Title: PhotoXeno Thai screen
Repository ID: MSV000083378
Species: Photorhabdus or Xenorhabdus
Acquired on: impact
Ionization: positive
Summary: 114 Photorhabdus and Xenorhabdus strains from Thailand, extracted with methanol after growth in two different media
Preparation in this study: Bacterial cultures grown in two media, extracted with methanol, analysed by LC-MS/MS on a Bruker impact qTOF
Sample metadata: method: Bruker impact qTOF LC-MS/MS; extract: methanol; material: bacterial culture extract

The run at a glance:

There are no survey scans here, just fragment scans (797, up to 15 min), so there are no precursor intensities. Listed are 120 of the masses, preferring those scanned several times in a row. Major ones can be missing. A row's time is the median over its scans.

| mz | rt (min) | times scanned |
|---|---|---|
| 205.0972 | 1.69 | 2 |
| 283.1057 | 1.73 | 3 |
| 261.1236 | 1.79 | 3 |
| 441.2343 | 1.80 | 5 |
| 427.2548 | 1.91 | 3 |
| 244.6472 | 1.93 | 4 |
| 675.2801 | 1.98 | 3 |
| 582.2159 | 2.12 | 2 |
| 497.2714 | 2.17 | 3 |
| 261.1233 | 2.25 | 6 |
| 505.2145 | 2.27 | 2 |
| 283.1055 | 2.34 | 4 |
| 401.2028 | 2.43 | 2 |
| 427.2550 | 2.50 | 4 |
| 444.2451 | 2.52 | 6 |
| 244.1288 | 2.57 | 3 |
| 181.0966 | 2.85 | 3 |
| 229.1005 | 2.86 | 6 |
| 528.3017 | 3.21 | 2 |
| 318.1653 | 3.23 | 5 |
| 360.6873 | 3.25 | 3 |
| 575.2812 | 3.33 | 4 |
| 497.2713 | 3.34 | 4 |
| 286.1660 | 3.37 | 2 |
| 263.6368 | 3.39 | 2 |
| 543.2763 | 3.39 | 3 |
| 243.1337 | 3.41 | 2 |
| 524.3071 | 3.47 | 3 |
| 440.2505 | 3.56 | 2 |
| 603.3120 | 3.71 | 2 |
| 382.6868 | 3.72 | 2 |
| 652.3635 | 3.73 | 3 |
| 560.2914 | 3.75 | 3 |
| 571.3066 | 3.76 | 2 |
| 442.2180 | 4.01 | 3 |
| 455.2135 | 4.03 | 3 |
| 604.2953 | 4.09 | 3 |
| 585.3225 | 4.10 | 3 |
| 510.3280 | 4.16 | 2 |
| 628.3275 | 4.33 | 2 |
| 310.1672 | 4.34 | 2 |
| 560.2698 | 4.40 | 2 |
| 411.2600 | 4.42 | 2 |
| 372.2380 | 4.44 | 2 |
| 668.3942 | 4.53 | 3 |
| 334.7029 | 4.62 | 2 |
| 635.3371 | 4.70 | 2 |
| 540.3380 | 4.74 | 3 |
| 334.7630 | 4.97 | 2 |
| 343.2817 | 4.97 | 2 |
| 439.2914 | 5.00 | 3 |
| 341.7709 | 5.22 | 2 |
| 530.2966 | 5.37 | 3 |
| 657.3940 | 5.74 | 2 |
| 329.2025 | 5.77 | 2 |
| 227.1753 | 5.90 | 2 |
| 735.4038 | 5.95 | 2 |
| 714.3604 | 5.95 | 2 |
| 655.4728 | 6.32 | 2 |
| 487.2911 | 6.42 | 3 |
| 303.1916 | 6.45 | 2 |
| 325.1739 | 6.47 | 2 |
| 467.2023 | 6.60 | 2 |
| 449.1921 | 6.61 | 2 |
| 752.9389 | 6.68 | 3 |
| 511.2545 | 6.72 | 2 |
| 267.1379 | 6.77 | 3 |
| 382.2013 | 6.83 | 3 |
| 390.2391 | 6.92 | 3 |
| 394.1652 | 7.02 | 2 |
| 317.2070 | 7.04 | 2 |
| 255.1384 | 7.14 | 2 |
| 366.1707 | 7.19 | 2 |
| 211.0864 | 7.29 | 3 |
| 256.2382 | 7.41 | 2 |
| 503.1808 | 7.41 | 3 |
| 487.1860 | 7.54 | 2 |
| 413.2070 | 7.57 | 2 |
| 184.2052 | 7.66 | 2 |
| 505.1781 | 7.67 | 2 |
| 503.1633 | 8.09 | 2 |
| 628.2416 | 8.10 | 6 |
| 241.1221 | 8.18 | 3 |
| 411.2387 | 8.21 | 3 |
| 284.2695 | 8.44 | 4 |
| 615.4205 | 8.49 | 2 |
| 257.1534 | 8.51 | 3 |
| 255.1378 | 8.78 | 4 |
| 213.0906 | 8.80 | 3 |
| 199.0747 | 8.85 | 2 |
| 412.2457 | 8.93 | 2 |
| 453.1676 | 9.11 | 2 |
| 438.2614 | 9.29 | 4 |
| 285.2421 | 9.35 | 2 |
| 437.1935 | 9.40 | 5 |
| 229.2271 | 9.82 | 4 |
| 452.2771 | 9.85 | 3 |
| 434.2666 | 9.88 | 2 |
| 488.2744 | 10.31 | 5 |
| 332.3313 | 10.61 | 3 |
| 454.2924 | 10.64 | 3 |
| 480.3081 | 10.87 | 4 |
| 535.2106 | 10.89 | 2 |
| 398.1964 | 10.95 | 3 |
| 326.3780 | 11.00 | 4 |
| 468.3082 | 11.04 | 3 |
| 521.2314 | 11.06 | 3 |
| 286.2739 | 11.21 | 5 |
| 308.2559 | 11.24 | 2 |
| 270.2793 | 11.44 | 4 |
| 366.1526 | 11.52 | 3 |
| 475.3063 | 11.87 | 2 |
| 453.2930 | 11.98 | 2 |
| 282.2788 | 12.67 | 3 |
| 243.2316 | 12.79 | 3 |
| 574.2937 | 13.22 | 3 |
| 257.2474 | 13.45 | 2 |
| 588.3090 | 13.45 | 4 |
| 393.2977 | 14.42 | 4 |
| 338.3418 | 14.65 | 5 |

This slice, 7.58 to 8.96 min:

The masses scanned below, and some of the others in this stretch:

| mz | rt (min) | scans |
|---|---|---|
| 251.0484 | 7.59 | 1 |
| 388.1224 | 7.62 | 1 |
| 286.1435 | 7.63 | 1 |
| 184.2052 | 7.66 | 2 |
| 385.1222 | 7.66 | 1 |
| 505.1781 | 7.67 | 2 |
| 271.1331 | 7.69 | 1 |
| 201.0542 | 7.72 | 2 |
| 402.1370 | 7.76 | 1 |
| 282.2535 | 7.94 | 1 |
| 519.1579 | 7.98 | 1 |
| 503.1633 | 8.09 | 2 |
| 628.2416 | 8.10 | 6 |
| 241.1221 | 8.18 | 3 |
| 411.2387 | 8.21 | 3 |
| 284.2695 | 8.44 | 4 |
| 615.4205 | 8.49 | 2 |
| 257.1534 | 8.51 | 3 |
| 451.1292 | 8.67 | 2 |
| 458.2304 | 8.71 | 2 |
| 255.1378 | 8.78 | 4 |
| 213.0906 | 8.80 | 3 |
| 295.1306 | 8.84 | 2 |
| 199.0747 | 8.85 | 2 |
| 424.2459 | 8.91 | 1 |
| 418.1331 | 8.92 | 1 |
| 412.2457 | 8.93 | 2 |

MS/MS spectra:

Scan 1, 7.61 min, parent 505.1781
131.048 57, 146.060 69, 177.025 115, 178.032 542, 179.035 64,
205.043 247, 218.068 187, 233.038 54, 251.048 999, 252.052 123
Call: Ion C28H29N2O5S+, likely [M+H]+ of C28H28N2O5S; structure open. A better scan would help confirm this. (p = 0.77).
Fragment ions: 131.048 = C9H7O+; 146.060 = C9H8NO+; 178.032 = C9H8NOS+; 205.043 = C10H9N2OS+

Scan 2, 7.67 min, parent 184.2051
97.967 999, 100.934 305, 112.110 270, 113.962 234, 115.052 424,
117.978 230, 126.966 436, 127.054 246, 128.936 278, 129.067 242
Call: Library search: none. No confident formula. Fragments with one fitting formula: 112.110 C7H14N+.

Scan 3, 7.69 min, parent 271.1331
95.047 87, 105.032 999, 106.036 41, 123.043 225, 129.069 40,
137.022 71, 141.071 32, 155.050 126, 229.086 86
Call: Best ion formula, uncertain: C17H19O3+. (p = 0.51).
Fragment ions: 95.047 = C6H7O+; 105.032 = C7H5O+; 123.043 = C7H7O2+; 137.022 = C7H5O3+; 155.050 = C11H7O+; 229.086 = C14H13O3+ loss of C3H6

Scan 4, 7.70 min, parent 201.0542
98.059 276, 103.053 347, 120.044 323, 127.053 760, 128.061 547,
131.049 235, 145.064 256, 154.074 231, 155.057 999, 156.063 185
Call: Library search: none. No confident formula. Precursor loses C2H2O3 to 127.053.

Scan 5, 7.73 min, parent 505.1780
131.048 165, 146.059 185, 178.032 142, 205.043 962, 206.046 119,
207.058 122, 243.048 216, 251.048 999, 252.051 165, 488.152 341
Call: Ion C28H29N2O5S+, likely [M+H]+ of C28H28N2O5S; structure open. (p = 0.83).
Fragment ions: 131.048 = C9H7O+; 146.059 = C9H8NO+; 178.032 = C9H8NOS+; 205.043 = C10H9N2OS+; 207.058 = C10H11N2OS+; 243.048 = C14H11O2S+; 488.152 = C28H26NO5S+ loss of NH3

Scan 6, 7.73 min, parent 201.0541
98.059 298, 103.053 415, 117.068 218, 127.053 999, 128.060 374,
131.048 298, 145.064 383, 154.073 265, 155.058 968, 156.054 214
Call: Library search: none. No confident formula. Precursor loses C2H2O3 to 127.053.

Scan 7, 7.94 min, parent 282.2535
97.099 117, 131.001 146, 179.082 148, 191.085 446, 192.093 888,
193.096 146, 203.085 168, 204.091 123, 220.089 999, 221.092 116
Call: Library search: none. No confident formula. Fragments with one fitting formula: 97.099 C7H13+.

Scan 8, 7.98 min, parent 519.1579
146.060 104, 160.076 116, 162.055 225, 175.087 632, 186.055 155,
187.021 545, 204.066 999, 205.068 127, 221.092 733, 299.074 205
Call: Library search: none. Formula candidates: C24H27N2O11+, score 0.35.

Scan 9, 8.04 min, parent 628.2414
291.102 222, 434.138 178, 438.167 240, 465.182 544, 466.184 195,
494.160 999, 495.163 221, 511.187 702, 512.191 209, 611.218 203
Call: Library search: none. Formula candidates: C25H42NO17+, score 0.53; C31H38N3O11+, score 0.13. Assuming C25H42NO17+: fragment formulas: 611.218 C25H39O17+, 511.187 C17H35O17+, 494.160 C23H28NO11+, 465.182 C16H33O15+, 291.102 C19H15O3+. Precursor loses NH3 to 611.218.

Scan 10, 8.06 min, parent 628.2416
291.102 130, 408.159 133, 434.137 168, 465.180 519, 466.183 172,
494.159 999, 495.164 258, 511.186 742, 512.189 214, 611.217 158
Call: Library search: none. Formula candidates: C25H42NO17+, score 0.53; C31H38N3O11+, score 0.09. Assuming C25H42NO17+: assigned ions: 611.217 C25H39O17+, 511.186 C17H35O17+, 494.159 C23H28NO11+, 465.180 C16H33O15+, 291.102 C19H15O3+. Precursor loses NH3 to 611.217.

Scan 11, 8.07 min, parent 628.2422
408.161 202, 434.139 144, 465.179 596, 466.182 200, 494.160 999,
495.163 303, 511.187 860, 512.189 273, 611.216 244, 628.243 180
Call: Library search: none. Formula candidates: C25H42NO17+, score 0.53; C31H38N3O11+, score 0.11. Top candidate: [M+NH4]+ of C25H38O17. Assuming C25H42NO17+: assigned ions: 611.216 C25H39O17+, 511.187 C17H35O17+, 494.160 C23H28NO11+, 465.179 C16H33O15+. Precursor loses NH3 to 611.216.

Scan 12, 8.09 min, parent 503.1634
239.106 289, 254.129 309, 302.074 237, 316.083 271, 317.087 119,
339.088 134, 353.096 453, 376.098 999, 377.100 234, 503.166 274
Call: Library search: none. Formula candidates: C24H27N2O10+, score 0.08.

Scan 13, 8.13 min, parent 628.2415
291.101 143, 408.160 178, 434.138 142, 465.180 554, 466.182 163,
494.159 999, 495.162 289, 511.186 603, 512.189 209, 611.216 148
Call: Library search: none. Formula candidates: C38H34N3O6+, score 0.14; C31H38N3O11+, score 0.09. Precursor loses NH3 to 611.216.

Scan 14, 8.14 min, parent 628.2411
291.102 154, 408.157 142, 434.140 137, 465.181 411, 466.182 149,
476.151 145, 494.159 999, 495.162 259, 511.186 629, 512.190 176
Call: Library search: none. Formula candidates: C25H42NO17+, score 0.49.

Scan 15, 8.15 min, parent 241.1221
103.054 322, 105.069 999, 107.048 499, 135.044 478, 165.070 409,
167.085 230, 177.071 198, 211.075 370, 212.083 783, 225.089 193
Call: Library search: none. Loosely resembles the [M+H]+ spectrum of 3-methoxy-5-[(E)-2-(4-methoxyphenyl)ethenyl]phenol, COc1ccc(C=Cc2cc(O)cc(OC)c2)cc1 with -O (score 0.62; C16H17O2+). Formula candidates: C16H17O2+, score 0.82. Assuming C16H17O2+: peaks explained: 225.089 C15H13O2+, 211.075 C14H11O2+, 177.071 C14H9+, 167.085 C13H11+, 165.070 C13H9+, 135.044 C8H7O2+, 107.048 C7H7O+, 105.069 C8H9+, 103.054 C8H7+.

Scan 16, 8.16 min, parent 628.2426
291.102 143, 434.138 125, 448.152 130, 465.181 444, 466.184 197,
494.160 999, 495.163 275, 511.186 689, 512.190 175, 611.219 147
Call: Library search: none. Formula candidates: C25H42NO17+, score 0.39; C31H38N3O11+, score 0.14. Precursor loses NH3 to 611.219.

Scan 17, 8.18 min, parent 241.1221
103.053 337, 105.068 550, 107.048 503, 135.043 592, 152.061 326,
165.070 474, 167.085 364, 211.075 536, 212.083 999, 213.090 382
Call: Best ion formula, uncertain: C16H17O2+. May be an in-source fragment. (p = 0.75).
Fragment ions: 103.053 = C8H7+; 105.068 = C8H9+; 107.048 = C7H7O+; 135.043 = C8H7O2+; 165.070 = C13H9+ loss of C3H8O2; 167.085 = C13H11+ loss of C3H6O2; 211.075 = C14H11O2+ loss of C2H6; 213.090 = C14H13O2+ loss of C2H4

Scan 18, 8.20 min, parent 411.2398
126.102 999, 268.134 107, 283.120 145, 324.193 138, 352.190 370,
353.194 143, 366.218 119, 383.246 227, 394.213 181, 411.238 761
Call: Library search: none. Formula candidates: C20H35N4O3S+, score 0.51; C23H31N4O3+, score 0.13. Top candidate: [M+H]+ of C20H34N4O3S. Assuming C20H35N4O3S+: peaks explained: 394.213 C20H32N3O3S+, 383.246 C19H35N4O2S+, 366.218 C19H32N3O2S+, 352.190 C19H30NO3S+, 283.120 C12H19N4O2S+, 268.134 C14H22NO2S+, 126.102 C6H12N3+. Precursor loses NH3 to 394.213, CO to 383.246, CH3NO to 366.218.

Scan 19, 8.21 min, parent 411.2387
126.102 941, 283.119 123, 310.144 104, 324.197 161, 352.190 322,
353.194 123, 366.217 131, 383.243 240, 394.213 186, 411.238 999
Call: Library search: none. Formula candidates: C20H35N4O3S+, score 0.46; C23H31N4O3+, score 0.25. Precursor loses NH3 to 394.213, CO to 383.243, CH3NO to 366.217.

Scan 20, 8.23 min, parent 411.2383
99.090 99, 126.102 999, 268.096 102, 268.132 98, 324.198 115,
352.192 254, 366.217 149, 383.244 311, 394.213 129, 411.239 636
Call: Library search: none. Formula candidates: C23H31N4O3+, score 0.39; C20H35N4O3S+, score 0.35. Precursor loses NH3 to 394.213, CO to 383.244, CH3NO to 366.217. Fragments with one fitting formula: 99.090 C5H11N2+.

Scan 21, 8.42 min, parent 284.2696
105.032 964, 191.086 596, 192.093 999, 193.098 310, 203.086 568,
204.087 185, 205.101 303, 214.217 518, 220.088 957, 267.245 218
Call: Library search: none. No confident formula. Precursor loses NH3 to 267.245.

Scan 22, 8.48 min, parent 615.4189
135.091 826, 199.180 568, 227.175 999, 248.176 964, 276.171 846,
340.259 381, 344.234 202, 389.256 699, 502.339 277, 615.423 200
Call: [M+H]+ of C33H54N6O5; probably GameXPeptide F, CC(C)CC1NC(=O)C(Cc2ccc(N)cc2)NC(=O)C(CC(C)C)NC(=O)C(CC(C)C)NC(=O)C(CC(C)C)NC1=O or a near isomer. (p = 0.73).
Fragment ions: 135.091 = C8H11N2+; 199.180 = C11H23N2O+; 248.176 = C14H22N3O+; 344.234 = C20H30N3O2+; 389.256 = C21H33N4O3+; 615.423 = C33H55N6O5+ precursor

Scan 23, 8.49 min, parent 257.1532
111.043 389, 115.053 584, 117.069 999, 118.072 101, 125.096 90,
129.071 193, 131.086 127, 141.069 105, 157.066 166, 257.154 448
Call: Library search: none. Formula candidates: C17H21O2+, score 0.88. Assuming C17H21O2+: peaks explained: 157.066 C11H9O+, 141.069 C11H9+, 131.086 C10H11+, 129.071 C10H9+, 125.096 C8H13O+, 117.069 C9H9+, 115.053 C9H7+, 111.043 C6H7O2+.

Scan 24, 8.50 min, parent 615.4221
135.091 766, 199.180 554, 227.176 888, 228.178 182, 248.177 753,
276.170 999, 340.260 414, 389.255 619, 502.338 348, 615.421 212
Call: [M+H]+ of C33H54N6O5; probably GameXPeptide F, CC(C)CC1NC(=O)C(Cc2ccc(N)cc2)NC(=O)C(CC(C)C)NC(=O)C(CC(C)C)NC(=O)C(CC(C)C)NC1=O or a near isomer. (p = 0.73). Likely class: Carboxylic acids and derivatives.
Fragment ions: 135.091 = C8H11N2+; 199.180 = C11H23N2O+; 248.177 = C14H22N3O+; 389.255 = C21H33N4O3+; 615.421 = C33H55N6O5+ precursor

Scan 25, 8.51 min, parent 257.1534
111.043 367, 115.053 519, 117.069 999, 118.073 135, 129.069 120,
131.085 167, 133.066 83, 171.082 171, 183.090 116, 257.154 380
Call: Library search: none. Formula candidates: C17H21O2+, score 0.67. Assuming C17H21O2+: fragment formulas: 133.066 C9H9O+, 131.085 C10H11+, 129.069 C10H9+, 117.069 C9H9+, 115.053 C9H7+, 111.043 C6H7O2+.

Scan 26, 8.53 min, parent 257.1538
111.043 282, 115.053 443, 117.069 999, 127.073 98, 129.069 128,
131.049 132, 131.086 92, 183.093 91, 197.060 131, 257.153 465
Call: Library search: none. Formula candidates: C17H21O2+, score 0.28; C14H25O2S+, score 0.15.

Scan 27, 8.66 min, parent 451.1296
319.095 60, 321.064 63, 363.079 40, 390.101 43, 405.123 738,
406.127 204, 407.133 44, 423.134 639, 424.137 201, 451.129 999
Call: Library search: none. Formula candidates: C27H19N2O5+, score 0.09. Precursor loses CO to 423.134, CH2O2 to 405.123.

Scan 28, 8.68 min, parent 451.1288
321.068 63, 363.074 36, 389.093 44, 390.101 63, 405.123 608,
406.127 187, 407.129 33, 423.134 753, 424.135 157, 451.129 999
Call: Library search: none. Formula candidates: C20H23N2O10+, score 0.18; C27H19N2O5+, score 0.13. Precursor loses CO to 423.134, CH2O2 to 405.123.

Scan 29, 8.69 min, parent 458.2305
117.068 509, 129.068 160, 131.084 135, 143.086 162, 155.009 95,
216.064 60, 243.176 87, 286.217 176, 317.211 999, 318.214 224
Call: Ion C22H37NO7P+, likely [M+H]+ of C22H36NO7P; structure open. (p = 0.72).
Fragment ions: 117.068 = C9H9+; 129.068 = C10H9+; 131.084 = C10H11+; 143.086 = C11H11+; 155.009 = C3H8O5P+; 286.217 = C19H28NO+; 317.211 = C20H29O3+
Possible structures for C22H36NO7P [M+H]+ (probability): NCCOP(=O)(O)OCC(O)COC(=O)CCCCCCCC=CCc1ccccc1 (in silico): 14%; other: 86%

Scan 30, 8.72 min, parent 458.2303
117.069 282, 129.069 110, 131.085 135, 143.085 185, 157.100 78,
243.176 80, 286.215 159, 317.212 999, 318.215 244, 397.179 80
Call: Ion C22H37NO7P+, likely [M+H]+ of C22H36NO7P; structure open. (p = 0.70).
Fragment ions: 117.069 = C9H9+; 129.069 = C10H9+; 131.085 = C10H11+; 143.085 = C11H11+; 157.100 = C12H13+; 286.215 = C19H28NO+; 317.212 = C20H29O3+; 397.179 = C20H30O6P+ loss of C2H7NO
Possible structures for C22H36NO7P [M+H]+ (probability): NCCOP(=O)(O)OCC(O)COC(=O)CCCCCCCC=CCc1ccccc1 (in silico): 14%; other: 86%

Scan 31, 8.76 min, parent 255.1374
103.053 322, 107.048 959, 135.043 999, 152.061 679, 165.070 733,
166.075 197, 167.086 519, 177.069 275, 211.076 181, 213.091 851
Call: Probably not a sample metabolite as such: calcium adduct ion, CaC14H24Na+. (p = 0.52)

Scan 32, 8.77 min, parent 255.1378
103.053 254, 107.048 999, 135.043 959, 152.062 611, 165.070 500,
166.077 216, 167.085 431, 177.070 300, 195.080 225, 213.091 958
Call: Probably not a sample metabolite as such: calcium adduct ion, CaC14H24Na+. (p = 0.52)

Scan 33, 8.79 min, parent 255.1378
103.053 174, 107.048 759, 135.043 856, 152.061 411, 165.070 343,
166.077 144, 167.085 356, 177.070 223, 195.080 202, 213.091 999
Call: Probably not a sample metabolite as such: calcium adduct ion, CaC14H24Na+. (p = 0.52)

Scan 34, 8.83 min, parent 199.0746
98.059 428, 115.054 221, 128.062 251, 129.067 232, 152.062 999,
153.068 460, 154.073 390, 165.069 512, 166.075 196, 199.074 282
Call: Best ion formula, uncertain: C13H11O2+. A better scan would help confirm this.

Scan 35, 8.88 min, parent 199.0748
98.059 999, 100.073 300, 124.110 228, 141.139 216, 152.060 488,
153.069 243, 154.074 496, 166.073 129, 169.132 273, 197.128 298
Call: Best ion formula, uncertain: C13H11O2+. Some main peaks are unassigned, so the spectrum may be mixed.

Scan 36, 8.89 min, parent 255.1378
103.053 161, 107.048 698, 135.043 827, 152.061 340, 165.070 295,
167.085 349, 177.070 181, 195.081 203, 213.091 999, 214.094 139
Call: Probably not a sample metabolite as such: calcium adduct ion, CaC14H24Na+. (p = 0.52)

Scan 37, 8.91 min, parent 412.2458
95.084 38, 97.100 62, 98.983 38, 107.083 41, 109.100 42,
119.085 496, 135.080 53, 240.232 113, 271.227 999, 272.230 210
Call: A weak lead: LPE 13:0, C18H38NO7P, [M+H]+. (p = 0.90).
Fragment ions: 97.100 = C7H13+; 107.083 = C8H11+; 109.100 = C8H13+; 119.085 = C9H11+; 135.080 = C9H11O+; 240.232 = C15H30NO+; 271.227 = C16H31O3+

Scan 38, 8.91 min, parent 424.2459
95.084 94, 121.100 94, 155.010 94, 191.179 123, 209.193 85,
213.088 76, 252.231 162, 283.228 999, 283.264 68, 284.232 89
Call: A weak lead: LPE 14:1, C19H38NO7P, [M+H]+. (p = 0.62).
Fragment ions: 95.084 = C7H11+; 121.100 = C9H13+; 191.179 = C14H23+; 252.231 = C16H30NO+; 283.228 = C17H31O3+; 283.264 = C18H35O2+

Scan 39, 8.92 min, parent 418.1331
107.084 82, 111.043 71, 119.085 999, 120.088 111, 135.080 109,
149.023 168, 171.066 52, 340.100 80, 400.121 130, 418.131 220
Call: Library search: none. Formula candidates: C17H24NO11+, score 0.73. Top candidate: [M+H]+ of C17H23NO11. Assuming C17H24NO11+: fragments: 400.121 C17H22NO10+, 340.100 C15H18NO8+, 171.066 C8H11O4+, 149.023 C8H5O3+, 135.080 C9H11O+, 119.085 C9H11+, 111.043 C6H7O2+, 107.084 C8H11+. Precursor loses H2O to 400.121.

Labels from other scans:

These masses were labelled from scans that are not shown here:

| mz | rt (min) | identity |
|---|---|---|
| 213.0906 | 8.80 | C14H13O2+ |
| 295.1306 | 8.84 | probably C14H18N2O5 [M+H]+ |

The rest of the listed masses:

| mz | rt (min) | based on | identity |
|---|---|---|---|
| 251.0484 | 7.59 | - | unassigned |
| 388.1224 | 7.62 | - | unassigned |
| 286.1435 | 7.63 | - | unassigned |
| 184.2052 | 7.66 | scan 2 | unassigned |
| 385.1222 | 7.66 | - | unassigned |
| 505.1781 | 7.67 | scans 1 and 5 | probably C28H28N2O5S [M+H]+ |
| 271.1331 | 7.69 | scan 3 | tentatively C17H19O3+ |
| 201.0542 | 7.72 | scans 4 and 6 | unassigned |
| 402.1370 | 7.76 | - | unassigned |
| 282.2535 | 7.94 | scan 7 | unassigned |
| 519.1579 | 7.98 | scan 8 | unassigned |
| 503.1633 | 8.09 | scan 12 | unassigned |
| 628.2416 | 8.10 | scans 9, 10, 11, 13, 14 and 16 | unassigned |
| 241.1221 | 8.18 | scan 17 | tentatively C16H17O2+ |
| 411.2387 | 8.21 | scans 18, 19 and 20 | unassigned |
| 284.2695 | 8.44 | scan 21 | unassigned |
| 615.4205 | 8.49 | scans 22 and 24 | likely GameXPeptide F or an isomer, C33H54N6O5 [M+H]+ |
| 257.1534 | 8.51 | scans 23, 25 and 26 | unassigned |
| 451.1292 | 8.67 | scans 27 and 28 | unassigned |
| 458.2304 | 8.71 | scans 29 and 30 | probably C22H36NO7P [M+H]+ |
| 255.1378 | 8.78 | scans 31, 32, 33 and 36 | probably a calcium adduct ion |
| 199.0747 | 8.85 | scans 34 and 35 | tentatively C13H11O2+ |
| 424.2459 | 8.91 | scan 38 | tentatively LPE 14:1, C19H38NO7P [M+H]+ |
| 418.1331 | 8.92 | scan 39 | unassigned |
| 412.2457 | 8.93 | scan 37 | tentatively LPE 13:0, C18H38NO7P [M+H]+ |